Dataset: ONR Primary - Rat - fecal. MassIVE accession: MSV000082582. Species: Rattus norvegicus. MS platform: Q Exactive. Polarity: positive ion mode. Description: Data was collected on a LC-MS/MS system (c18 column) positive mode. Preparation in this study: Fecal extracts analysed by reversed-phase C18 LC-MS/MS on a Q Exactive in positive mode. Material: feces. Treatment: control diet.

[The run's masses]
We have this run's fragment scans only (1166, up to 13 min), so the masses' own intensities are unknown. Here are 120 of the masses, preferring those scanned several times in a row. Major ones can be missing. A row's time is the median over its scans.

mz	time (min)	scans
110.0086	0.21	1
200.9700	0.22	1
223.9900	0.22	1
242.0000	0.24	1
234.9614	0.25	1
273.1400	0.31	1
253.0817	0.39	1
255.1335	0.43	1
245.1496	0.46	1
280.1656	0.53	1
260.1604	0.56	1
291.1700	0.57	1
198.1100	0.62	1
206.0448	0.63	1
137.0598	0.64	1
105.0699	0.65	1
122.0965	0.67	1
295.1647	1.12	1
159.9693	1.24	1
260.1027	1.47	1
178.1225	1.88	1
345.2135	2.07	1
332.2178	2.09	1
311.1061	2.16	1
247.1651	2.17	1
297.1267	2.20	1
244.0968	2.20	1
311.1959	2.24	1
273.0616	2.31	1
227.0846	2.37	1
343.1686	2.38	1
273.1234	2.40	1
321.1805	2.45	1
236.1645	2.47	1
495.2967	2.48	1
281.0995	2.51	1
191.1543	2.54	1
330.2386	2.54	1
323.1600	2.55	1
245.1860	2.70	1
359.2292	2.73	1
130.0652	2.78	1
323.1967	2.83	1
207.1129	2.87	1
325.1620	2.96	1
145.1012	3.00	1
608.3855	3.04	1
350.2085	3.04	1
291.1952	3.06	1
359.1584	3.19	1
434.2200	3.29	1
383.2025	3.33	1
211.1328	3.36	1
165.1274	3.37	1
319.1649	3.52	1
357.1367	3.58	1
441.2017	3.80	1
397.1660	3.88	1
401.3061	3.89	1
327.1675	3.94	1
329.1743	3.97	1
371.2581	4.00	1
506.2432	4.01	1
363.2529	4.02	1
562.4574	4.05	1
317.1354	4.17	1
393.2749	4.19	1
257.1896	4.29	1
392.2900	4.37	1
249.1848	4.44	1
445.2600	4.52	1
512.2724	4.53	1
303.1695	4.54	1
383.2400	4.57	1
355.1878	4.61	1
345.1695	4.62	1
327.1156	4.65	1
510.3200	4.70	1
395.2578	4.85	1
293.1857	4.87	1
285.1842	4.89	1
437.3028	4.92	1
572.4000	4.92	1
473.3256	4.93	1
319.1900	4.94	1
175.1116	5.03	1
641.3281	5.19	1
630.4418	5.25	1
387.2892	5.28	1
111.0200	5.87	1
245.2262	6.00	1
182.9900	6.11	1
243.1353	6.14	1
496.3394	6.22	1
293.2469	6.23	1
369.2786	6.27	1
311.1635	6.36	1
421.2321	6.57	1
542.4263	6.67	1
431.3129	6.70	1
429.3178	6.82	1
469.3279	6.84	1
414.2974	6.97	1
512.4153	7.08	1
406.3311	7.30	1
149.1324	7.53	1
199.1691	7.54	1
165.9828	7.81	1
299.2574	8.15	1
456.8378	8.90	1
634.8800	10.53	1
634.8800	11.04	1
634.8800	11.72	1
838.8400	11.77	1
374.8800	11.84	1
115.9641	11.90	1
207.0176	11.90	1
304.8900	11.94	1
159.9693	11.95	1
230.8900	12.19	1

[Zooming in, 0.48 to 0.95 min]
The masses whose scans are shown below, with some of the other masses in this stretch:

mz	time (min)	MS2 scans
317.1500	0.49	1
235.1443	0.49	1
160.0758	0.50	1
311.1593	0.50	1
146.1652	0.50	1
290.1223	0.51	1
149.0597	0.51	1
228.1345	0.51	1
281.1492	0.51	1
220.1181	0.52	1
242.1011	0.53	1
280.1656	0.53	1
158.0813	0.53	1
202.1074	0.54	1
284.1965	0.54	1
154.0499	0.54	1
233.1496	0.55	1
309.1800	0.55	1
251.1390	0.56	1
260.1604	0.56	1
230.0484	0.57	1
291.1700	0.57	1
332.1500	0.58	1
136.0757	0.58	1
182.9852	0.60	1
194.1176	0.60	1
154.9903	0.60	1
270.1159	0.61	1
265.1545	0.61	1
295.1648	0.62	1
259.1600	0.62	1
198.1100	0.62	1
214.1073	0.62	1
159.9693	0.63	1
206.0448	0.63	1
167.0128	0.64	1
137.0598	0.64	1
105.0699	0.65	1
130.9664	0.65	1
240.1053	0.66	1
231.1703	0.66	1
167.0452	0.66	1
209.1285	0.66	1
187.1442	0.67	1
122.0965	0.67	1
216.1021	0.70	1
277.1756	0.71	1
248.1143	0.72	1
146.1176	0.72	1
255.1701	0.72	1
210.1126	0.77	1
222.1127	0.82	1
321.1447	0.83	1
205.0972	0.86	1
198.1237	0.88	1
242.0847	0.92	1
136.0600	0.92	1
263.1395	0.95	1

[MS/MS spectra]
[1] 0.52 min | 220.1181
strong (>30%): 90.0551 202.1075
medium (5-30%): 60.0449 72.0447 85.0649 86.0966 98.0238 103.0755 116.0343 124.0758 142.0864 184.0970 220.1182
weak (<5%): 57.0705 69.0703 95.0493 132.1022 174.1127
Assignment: Level 2: pantothenic acid | C9H17NO5 | [M+H]+ | CC(C)(CO)C(O)C(=O)NCCC(=O)O. Class: Organooxygen compounds.
Peak assignments:
- 220.1182 precursor
- 202.1075 C9H16NO4+ loss of H2O
- 184.0970 C9H14NO3+ loss of 2 H2O
- 174.1127 C8H16NO3+ loss of CH2O2
- 142.0864 C7H12NO2+ loss of C2H6O3
- 124.0758 C7H10NO+
- 116.0343 C4H6NO3+ (piece *C(=O)NCCC(=O)O)
- 103.0755 C5H11O2+ (piece *C(O)C(C)(C)CO)
- 98.0238 C4H4NO2+
- 95.0493 C6H7O+
- 90.0551 C3H8NO2+
- 86.0966 C5H12N+
- 85.0649 C5H9O+
- 72.0447 C3H6NO+
- 69.0703 C5H9+
- 57.0705 C4H9+

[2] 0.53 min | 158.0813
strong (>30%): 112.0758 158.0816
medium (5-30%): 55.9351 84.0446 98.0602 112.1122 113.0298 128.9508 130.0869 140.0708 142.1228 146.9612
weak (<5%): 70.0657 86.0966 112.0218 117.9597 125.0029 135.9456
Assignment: The ion is C7H12NO3+. This scan alone may not settle the call. (p = 0.95).
Peak assignments:
- 158.0816 precursor
- 140.0708 C7H10NO2+ loss of H2O
- 130.0869 C6H12NO2+ loss of CO
- 112.0758 C6H10NO+ loss of CH2O2
- 98.0602 C5H8NO+ loss of C2H4O2
- 86.0966 C5H12N+ loss of C2O3
- 84.0446 C4H6NO+ loss of C3H6O2
- 70.0657 C4H8N+ loss of C3H4O3

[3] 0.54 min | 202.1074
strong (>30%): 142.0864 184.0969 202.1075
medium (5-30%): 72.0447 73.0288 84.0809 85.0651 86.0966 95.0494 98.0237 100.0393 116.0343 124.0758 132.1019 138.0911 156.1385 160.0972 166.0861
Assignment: Appears at about the same time as scan 1, and together they fit one molecule, C9H17NO5, as [M+H]+ there and [M+H-H2O]+ here. So this ion is probably C9H16NO4+.
Peak assignments:
- 202.1075 precursor
- 184.0969 C9H14NO3+ loss of H2O
- 166.0861 C9H12NO2+ loss of 2 H2O
- 160.0972 C7H14NO3+ loss of C2H2O
- 142.0864 C7H12NO2+ loss of C2H4O2
- 138.0911 C8H12NO+ loss of CH2O2 + H2O
- 132.1019 C6H14NO2+ loss of C3H2O2
- 124.0758 C7H10NO+ loss of C2H6O3
- 116.0343 C4H6NO3+ loss of C5H10O
- 100.0393 C4H6NO2+
- 98.0237 C4H4NO2+
- 95.0494 C6H7O+
- 86.0966 C5H12N+
- 85.0651 C5H9O+
- 84.0809 C5H10N+
- 73.0288 C3H5O2+
- 72.0447 C3H6NO+

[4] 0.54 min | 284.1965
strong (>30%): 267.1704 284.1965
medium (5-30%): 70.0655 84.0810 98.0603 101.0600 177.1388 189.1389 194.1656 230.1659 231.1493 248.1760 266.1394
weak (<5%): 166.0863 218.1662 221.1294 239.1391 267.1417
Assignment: Tentative composition C14H26N3O3+. This scan alone may not settle the call. (p = 0.74).
Peak assignments:
- 284.1965 precursor
- 267.1704 C14H23N2O3+ loss of NH3
- 248.1760 C14H22N3O+ loss of 2 H2O
- 239.1391 C12H19N2O3+ loss of C2H7N
- 231.1493 C14H19N2O+ loss of 2 H2O + NH3
- 230.1659 C14H20N3+ loss of 3 H2O
- 221.1294 C12H17N2O2+
- 218.1662 C13H20N3+
- 194.1656 C11H20N3+ loss of C3H6O3
- 189.1389 C12H17N2+
- 177.1388 C11H17N2+
- 166.0863 C9H12NO2+
- 101.0600 C5H9O2+
- 98.0603 C5H8NO+
- 84.0810 C5H10N+
- 70.0655 C4H8N+

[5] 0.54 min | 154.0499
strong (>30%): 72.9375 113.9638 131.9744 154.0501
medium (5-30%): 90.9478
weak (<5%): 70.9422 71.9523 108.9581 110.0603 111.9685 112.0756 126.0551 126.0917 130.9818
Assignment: Reads as inorganic or metal-containing ion. (p = 0.80)

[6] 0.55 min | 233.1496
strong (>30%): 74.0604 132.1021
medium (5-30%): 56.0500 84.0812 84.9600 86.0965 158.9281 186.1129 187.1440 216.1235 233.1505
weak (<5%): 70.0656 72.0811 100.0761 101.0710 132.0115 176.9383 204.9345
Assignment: The ion is C10H21N2O4+. (p = 1.00). Likely class: Carboxylic acids and derivatives.
Peak assignments:
- 233.1505 precursor
- 216.1235 C10H18NO4+ loss of NH3
- 187.1440 C9H19N2O2+ loss of CH2O2
- 186.1129 C9H16NO3+ loss of CH5NO
- 132.1021 C6H14NO2+
- 86.0965 C5H12N+
- 84.0812 C5H10N+
- 74.0604 C3H8NO+
- 56.0500 C3H6N+

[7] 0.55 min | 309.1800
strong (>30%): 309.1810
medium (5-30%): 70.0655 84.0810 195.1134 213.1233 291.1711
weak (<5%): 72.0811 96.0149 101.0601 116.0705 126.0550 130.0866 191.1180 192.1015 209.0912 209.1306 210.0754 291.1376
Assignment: Tentative composition C16H25N2O4+. This scan alone may not settle the call. (p = 0.88).
Peak assignments:
- 309.1810 precursor
- 291.1711 C16H23N2O3+ loss of H2O
- 213.1233 C10H17N2O3+ loss of C6H8O
- 210.0754 C10H12NO4+ loss of C6H13N
- 209.0912 C10H13N2O3+
- 195.1134 C10H15N2O2+
- 192.1015 C11H14NO2+
- 191.1180 C11H15N2O+
- 130.0866 C6H12NO2+
- 126.0550 C6H8NO2+
- 116.0705 C5H10NO2+
- 101.0601 C5H9O2+
- 84.0810 C5H10N+
- 72.0811 C4H10N+
- 70.0655 C4H8N+

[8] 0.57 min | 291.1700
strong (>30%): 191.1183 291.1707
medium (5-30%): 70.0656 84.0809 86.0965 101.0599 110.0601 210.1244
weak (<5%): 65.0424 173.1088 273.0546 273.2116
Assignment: Tentative composition C16H23N2O3+. Another ion of the same compound would help confirm this. (p = 0.70).
Peak assignments:
- 291.1707 precursor
- 210.1244 C12H18O3+•
- 191.1183 C11H15N2O+
- 110.0601 C6H8NO+
- 101.0599 C5H9O2+
- 86.0965 C5H12N+
- 84.0809 C5H10N+
- 70.0656 C4H8N+

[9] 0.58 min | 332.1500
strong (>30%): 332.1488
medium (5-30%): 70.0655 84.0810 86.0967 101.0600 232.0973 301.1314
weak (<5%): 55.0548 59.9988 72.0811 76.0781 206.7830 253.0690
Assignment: Tentative composition C18H22NO5+. Another ion of the same compound would help confirm this. (p = 0.61).
Peak assignments:
- 332.1488 precursor
- 301.1314 C17H19NO4+•
- 232.0973 C13H14NO3+
- 101.0600 C5H9O2+
- 55.0548 C4H7+

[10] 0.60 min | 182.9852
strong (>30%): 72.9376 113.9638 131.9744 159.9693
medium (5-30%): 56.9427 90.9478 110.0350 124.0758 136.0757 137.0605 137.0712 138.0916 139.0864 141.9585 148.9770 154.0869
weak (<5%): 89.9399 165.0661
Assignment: Likely iron adduct ion: FeC5H7N2O2+. (p = 0.94)

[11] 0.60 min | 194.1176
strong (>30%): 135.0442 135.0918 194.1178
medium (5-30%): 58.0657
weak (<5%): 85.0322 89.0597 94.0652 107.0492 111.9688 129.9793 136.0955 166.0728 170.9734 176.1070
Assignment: C11H16NO2+; most likely C11H16NO2 as [M]+. No structure assigned. (p = 0.75).
Candidates for C11H16NO2 [M]+, with the chance of each:
- 42% (4-carboxyphenyl)methyl-trimethylazanium, C[N+](C)(C)Cc1ccc(C(=O)O)cc1
- 4% (3-carboxyphenyl)methyl-trimethylazanium, C[N+](C)(C)Cc1cccc(C(=O)O)c1
- 54% other
Peak assignments:
- 194.1178 precursor
- 135.0442 C8H7O2+ loss of C3H9N
- 58.0657 C3H8N+

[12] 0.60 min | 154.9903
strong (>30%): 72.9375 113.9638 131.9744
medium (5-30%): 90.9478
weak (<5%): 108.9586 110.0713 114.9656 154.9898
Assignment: Reads as inorganic or metal-containing ion. (p = 0.80)

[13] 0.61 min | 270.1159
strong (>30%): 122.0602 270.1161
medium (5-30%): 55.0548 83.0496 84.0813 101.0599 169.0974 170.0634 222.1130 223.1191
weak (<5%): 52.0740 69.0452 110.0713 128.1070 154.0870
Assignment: Ranked ion formulas (unconfirmed): C13H20NO3S+, score 0.62. The first would be C13H19NO3S as [M+H]+. Assuming C13H20NO3S+: assigned ions: 222.1130 C12H16NO3+, 170.0634 C8H12NOS+, 128.1070 C7H14NO+, 122.0602 C7H8NO+, 101.0599 C5H9O2+, 84.0813 C5H10N+, 83.0496 C5H7O+, 55.0548 C4H7+. Precursor loses CH4S to 222.1130.

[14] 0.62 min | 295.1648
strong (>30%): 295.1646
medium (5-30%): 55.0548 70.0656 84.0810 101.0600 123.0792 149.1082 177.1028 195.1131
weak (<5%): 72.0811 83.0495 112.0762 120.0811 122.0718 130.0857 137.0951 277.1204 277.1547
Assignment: Tentative composition C15H23N2O4+. This scan alone may not settle the call. (p = 0.76).
Peak assignments:
- 295.1646 precursor
- 277.1547 C15H21N2O3+ loss of H2O
- 195.1131 C10H15N2O2+
- 177.1028 C10H13N2O+
- 149.1082 C9H13N2+
- 130.0857 C6H12NO2+
- 122.0718 C8H10O+•
- 120.0811 C8H10N+
- 112.0762 C6H10NO+
- 101.0600 C5H9O2+
- 84.0810 C5H10N+
- 83.0495 C5H7O+
- 72.0811 C4H10N+
- 70.0656 C4H8N+
- 55.0548 C4H7+

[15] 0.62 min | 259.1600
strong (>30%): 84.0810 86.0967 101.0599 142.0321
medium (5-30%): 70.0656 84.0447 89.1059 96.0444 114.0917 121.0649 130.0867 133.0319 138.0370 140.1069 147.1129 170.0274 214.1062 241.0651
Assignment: Low-mass fragments fit 114.0917 C6H12NO+, 86.0967 C5H12N+, 84.0810 C5H10N+, 84.0447 C4H6NO+, 70.0656 C4H8N+. Commonly read as 86.0967 (leucine or isoleucine immonium), 84.0810 (lysine or pipecolate immonium), 70.0656 (proline immonium), though other structures fit.

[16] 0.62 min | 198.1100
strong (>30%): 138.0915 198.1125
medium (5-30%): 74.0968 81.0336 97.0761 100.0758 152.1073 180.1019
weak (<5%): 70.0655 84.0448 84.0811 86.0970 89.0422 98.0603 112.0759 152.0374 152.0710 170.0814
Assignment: C10H16NO3+; most likely C10H15NO3 as [M+H]+. No structure assigned. (p = 0.78).
Peak assignments:
- 198.1125 precursor
- 180.1019 C10H14NO2+ loss of H2O
- 170.0814 C8H12NO3+ loss of C2H4
- 152.1073 C9H14NO+ loss of CH2O2
- 152.0710 C8H10NO2+ loss of C2H6O
- 138.0915 C8H12NO+ loss of C2H4O2
- 112.0759 C6H10NO+ loss of C4H6O2
- 100.0758 C5H10NO+ loss of C5H6O2
- 98.0603 C5H8NO+
- 86.0970 C5H12N+
- 84.0811 C5H10N+
- 81.0336 C5H5O+
- 74.0968 C4H12N+

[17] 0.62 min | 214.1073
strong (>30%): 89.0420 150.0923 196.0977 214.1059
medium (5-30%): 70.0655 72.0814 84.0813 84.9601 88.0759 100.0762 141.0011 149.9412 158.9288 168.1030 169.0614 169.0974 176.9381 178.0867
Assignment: Tentative composition C10H16NO4+.

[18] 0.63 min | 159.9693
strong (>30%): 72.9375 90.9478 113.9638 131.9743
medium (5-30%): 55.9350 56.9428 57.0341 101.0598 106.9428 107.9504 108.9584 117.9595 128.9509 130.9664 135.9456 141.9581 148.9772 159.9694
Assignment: Reads as inorganic or metal-containing ion. (p = 0.80)

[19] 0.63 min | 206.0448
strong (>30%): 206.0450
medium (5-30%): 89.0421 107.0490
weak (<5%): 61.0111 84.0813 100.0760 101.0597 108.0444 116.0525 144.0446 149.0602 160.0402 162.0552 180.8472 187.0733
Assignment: The ion is C10H8NO4+.

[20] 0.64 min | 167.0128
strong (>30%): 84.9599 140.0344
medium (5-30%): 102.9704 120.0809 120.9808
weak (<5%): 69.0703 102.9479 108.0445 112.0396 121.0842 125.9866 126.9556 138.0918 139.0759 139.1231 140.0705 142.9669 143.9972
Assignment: Likely calcium adduct ion: CaC5H7N2O2+. (p = 0.86)

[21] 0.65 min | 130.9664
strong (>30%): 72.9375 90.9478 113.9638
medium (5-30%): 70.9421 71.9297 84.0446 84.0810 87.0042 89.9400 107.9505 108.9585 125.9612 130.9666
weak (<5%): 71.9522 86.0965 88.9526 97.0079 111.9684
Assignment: Reads as inorganic or metal-containing ion. (p = 0.80)

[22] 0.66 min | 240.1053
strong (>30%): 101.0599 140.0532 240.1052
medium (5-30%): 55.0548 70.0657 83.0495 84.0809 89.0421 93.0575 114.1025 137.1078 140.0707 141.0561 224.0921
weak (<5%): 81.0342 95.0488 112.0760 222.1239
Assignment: C12H18NO2S+; most likely C12H17NO2S as [M+H]+. No structure assigned. (p = 0.88).
Candidates for C12H17NO2S [M+H]+, with the chance of each:
- 38% 5-hydroxy-N-(2-methylsulfanylphenyl)pentanamide, CSc1ccccc1NC(=O)CCCCO
- 62% other
Peak assignments:
- 240.1052 precursor
- 140.0707 C7H10NO2+
- 140.0532 C7H10NS+
- 112.0760 C6H10NO+
- 101.0599 C5H9O2+
- 95.0488 C6H7O+
- 89.0421 C4H9S+
- 84.0809 C5H10N+
- 83.0495 C5H7O+
- 81.0342 C5H5O+
- 70.0657 C4H8N+
- 55.0548 C4H7+

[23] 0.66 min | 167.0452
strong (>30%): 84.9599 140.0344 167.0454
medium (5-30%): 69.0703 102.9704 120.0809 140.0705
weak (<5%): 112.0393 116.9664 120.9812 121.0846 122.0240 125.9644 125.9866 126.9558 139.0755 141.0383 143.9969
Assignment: The ion is C7H7N2O3+. This scan alone may not settle the call.

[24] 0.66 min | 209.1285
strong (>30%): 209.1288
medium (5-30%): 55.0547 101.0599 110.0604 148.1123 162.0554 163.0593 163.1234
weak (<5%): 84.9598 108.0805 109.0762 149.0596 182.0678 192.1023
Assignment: Tentative composition C11H17N2O2+. (p = 0.81).
Peak assignments:
- 209.1288 precursor
- 192.1023 C11H14NO2+ loss of NH3
- 163.1234 C10H15N2+ loss of CH2O2
- 149.0596 C9H9O2+ loss of C2H8N2
- 148.1123 C10H14N+ loss of CH3NO2
- 110.0604 C6H8NO+ loss of C5H9NO
- 109.0762 C6H9N2+
- 108.0805 C7H10N+
- 101.0599 C5H9O2+
- 55.0547 C4H7+

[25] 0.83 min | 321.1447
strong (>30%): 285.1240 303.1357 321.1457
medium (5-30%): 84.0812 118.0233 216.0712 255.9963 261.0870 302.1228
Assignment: Tentative composition C16H21N2O5+. This scan alone may not settle the call. (p = 0.84).
Candidates for C16H20N2O5 [M+H]+, with the chance of each:
- 16% Cc1ncc(CO)c(Cc2nc(C)c(O)c(CO)c2CO)c1O
- 15% CCN1C(=O)C(C)(C)Oc2ccc(NC(=O)CCC(=O)O)cc21
- 14% 5-(3-carboxypropanoylamino)-2-piperidin-1-ylbenzoic acid, O=C(O)CCC(=O)Nc1ccc(N2CCCCC2)c(C(=O)O)c1
- 55% other
Peak assignments:
- 321.1457 precursor
- 303.1357 C16H19N2O4+ loss of H2O
- 285.1240 C16H17N2O3+ loss of 2 H2O
- 261.0870 C13H13N2O4+ loss of C3H8O
- 84.0812 C5H10N+

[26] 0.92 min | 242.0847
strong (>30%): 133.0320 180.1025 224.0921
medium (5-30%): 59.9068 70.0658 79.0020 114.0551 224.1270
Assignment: Low-mass fragments fit 114.0551 C5H8NO2+, 70.0658 C4H8N+.

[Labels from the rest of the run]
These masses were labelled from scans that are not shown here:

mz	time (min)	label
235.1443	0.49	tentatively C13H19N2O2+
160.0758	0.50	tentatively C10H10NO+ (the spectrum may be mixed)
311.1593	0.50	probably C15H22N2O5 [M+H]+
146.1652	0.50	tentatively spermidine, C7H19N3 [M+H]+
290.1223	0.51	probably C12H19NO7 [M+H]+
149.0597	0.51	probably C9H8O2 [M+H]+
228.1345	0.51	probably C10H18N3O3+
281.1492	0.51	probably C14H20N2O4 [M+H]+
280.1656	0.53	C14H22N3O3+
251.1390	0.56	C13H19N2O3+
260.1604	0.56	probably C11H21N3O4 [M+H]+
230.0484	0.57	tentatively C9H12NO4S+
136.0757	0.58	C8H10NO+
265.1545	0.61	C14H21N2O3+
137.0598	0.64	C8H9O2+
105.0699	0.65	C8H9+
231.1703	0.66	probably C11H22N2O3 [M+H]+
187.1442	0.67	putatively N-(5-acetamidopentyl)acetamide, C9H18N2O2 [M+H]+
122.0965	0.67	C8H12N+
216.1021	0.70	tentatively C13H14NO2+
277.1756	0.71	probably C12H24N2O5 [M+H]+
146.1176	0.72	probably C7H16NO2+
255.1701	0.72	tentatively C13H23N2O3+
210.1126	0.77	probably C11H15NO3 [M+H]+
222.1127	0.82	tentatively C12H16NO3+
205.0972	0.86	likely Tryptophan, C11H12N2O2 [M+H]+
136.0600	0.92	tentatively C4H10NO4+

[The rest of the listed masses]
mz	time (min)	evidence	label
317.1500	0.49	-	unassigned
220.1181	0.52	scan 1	putatively pantothenic acid, C9H17NO5 [M+H]+
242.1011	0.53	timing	probably [M+Na]+ of the molecule that gives 220.1181 (putatively pantothenic acid)
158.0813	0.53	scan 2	probably C7H12NO3+
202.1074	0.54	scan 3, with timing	probably [M+H-H2O]+ of the molecule that gives 220.1181 (putatively pantothenic acid)
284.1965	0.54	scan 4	tentatively C14H26N3O3+
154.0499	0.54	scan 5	probably an inorganic or metal-containing ion
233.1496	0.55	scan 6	C10H21N2O4+
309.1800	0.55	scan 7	tentatively C16H25N2O4+
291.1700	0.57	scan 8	tentatively C16H23N2O3+
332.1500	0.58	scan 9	tentatively C18H22NO5+
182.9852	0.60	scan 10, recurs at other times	probably an iron adduct ion (perhaps background, or a peak's tail)
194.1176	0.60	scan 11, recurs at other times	probably C11H16NO2 [M]+ (perhaps background, or a peak's tail)
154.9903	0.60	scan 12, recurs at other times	probably an inorganic or metal-containing ion (perhaps background, or a peak's tail)
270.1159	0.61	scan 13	unassigned
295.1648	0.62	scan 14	tentatively C15H23N2O4+
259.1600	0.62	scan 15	unassigned
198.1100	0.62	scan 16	probably C10H15NO3 [M+H]+
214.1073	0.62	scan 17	tentatively C10H16NO4+
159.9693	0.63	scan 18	probably an inorganic or metal-containing ion
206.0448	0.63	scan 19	probably C10H8NO4+
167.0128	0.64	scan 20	probably a calcium adduct ion
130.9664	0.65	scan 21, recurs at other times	probably an inorganic or metal-containing ion (perhaps background, or a peak's tail)
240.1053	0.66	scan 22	probably C12H17NO2S [M+H]+
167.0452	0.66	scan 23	probably C7H7N2O3+
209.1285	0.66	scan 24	tentatively C11H17N2O2+
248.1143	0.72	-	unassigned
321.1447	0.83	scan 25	tentatively C16H21N2O5+
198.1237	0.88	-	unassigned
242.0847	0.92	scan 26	unassigned
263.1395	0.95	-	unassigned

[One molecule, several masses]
- At 0.52 min, 3 masses probably come from one molecule, putatively pantothenic acid (C9H17NO5): 220.1181 [M+H]+, 242.1011 [M+Na]+ and 202.1074 [M+H-H2O]+.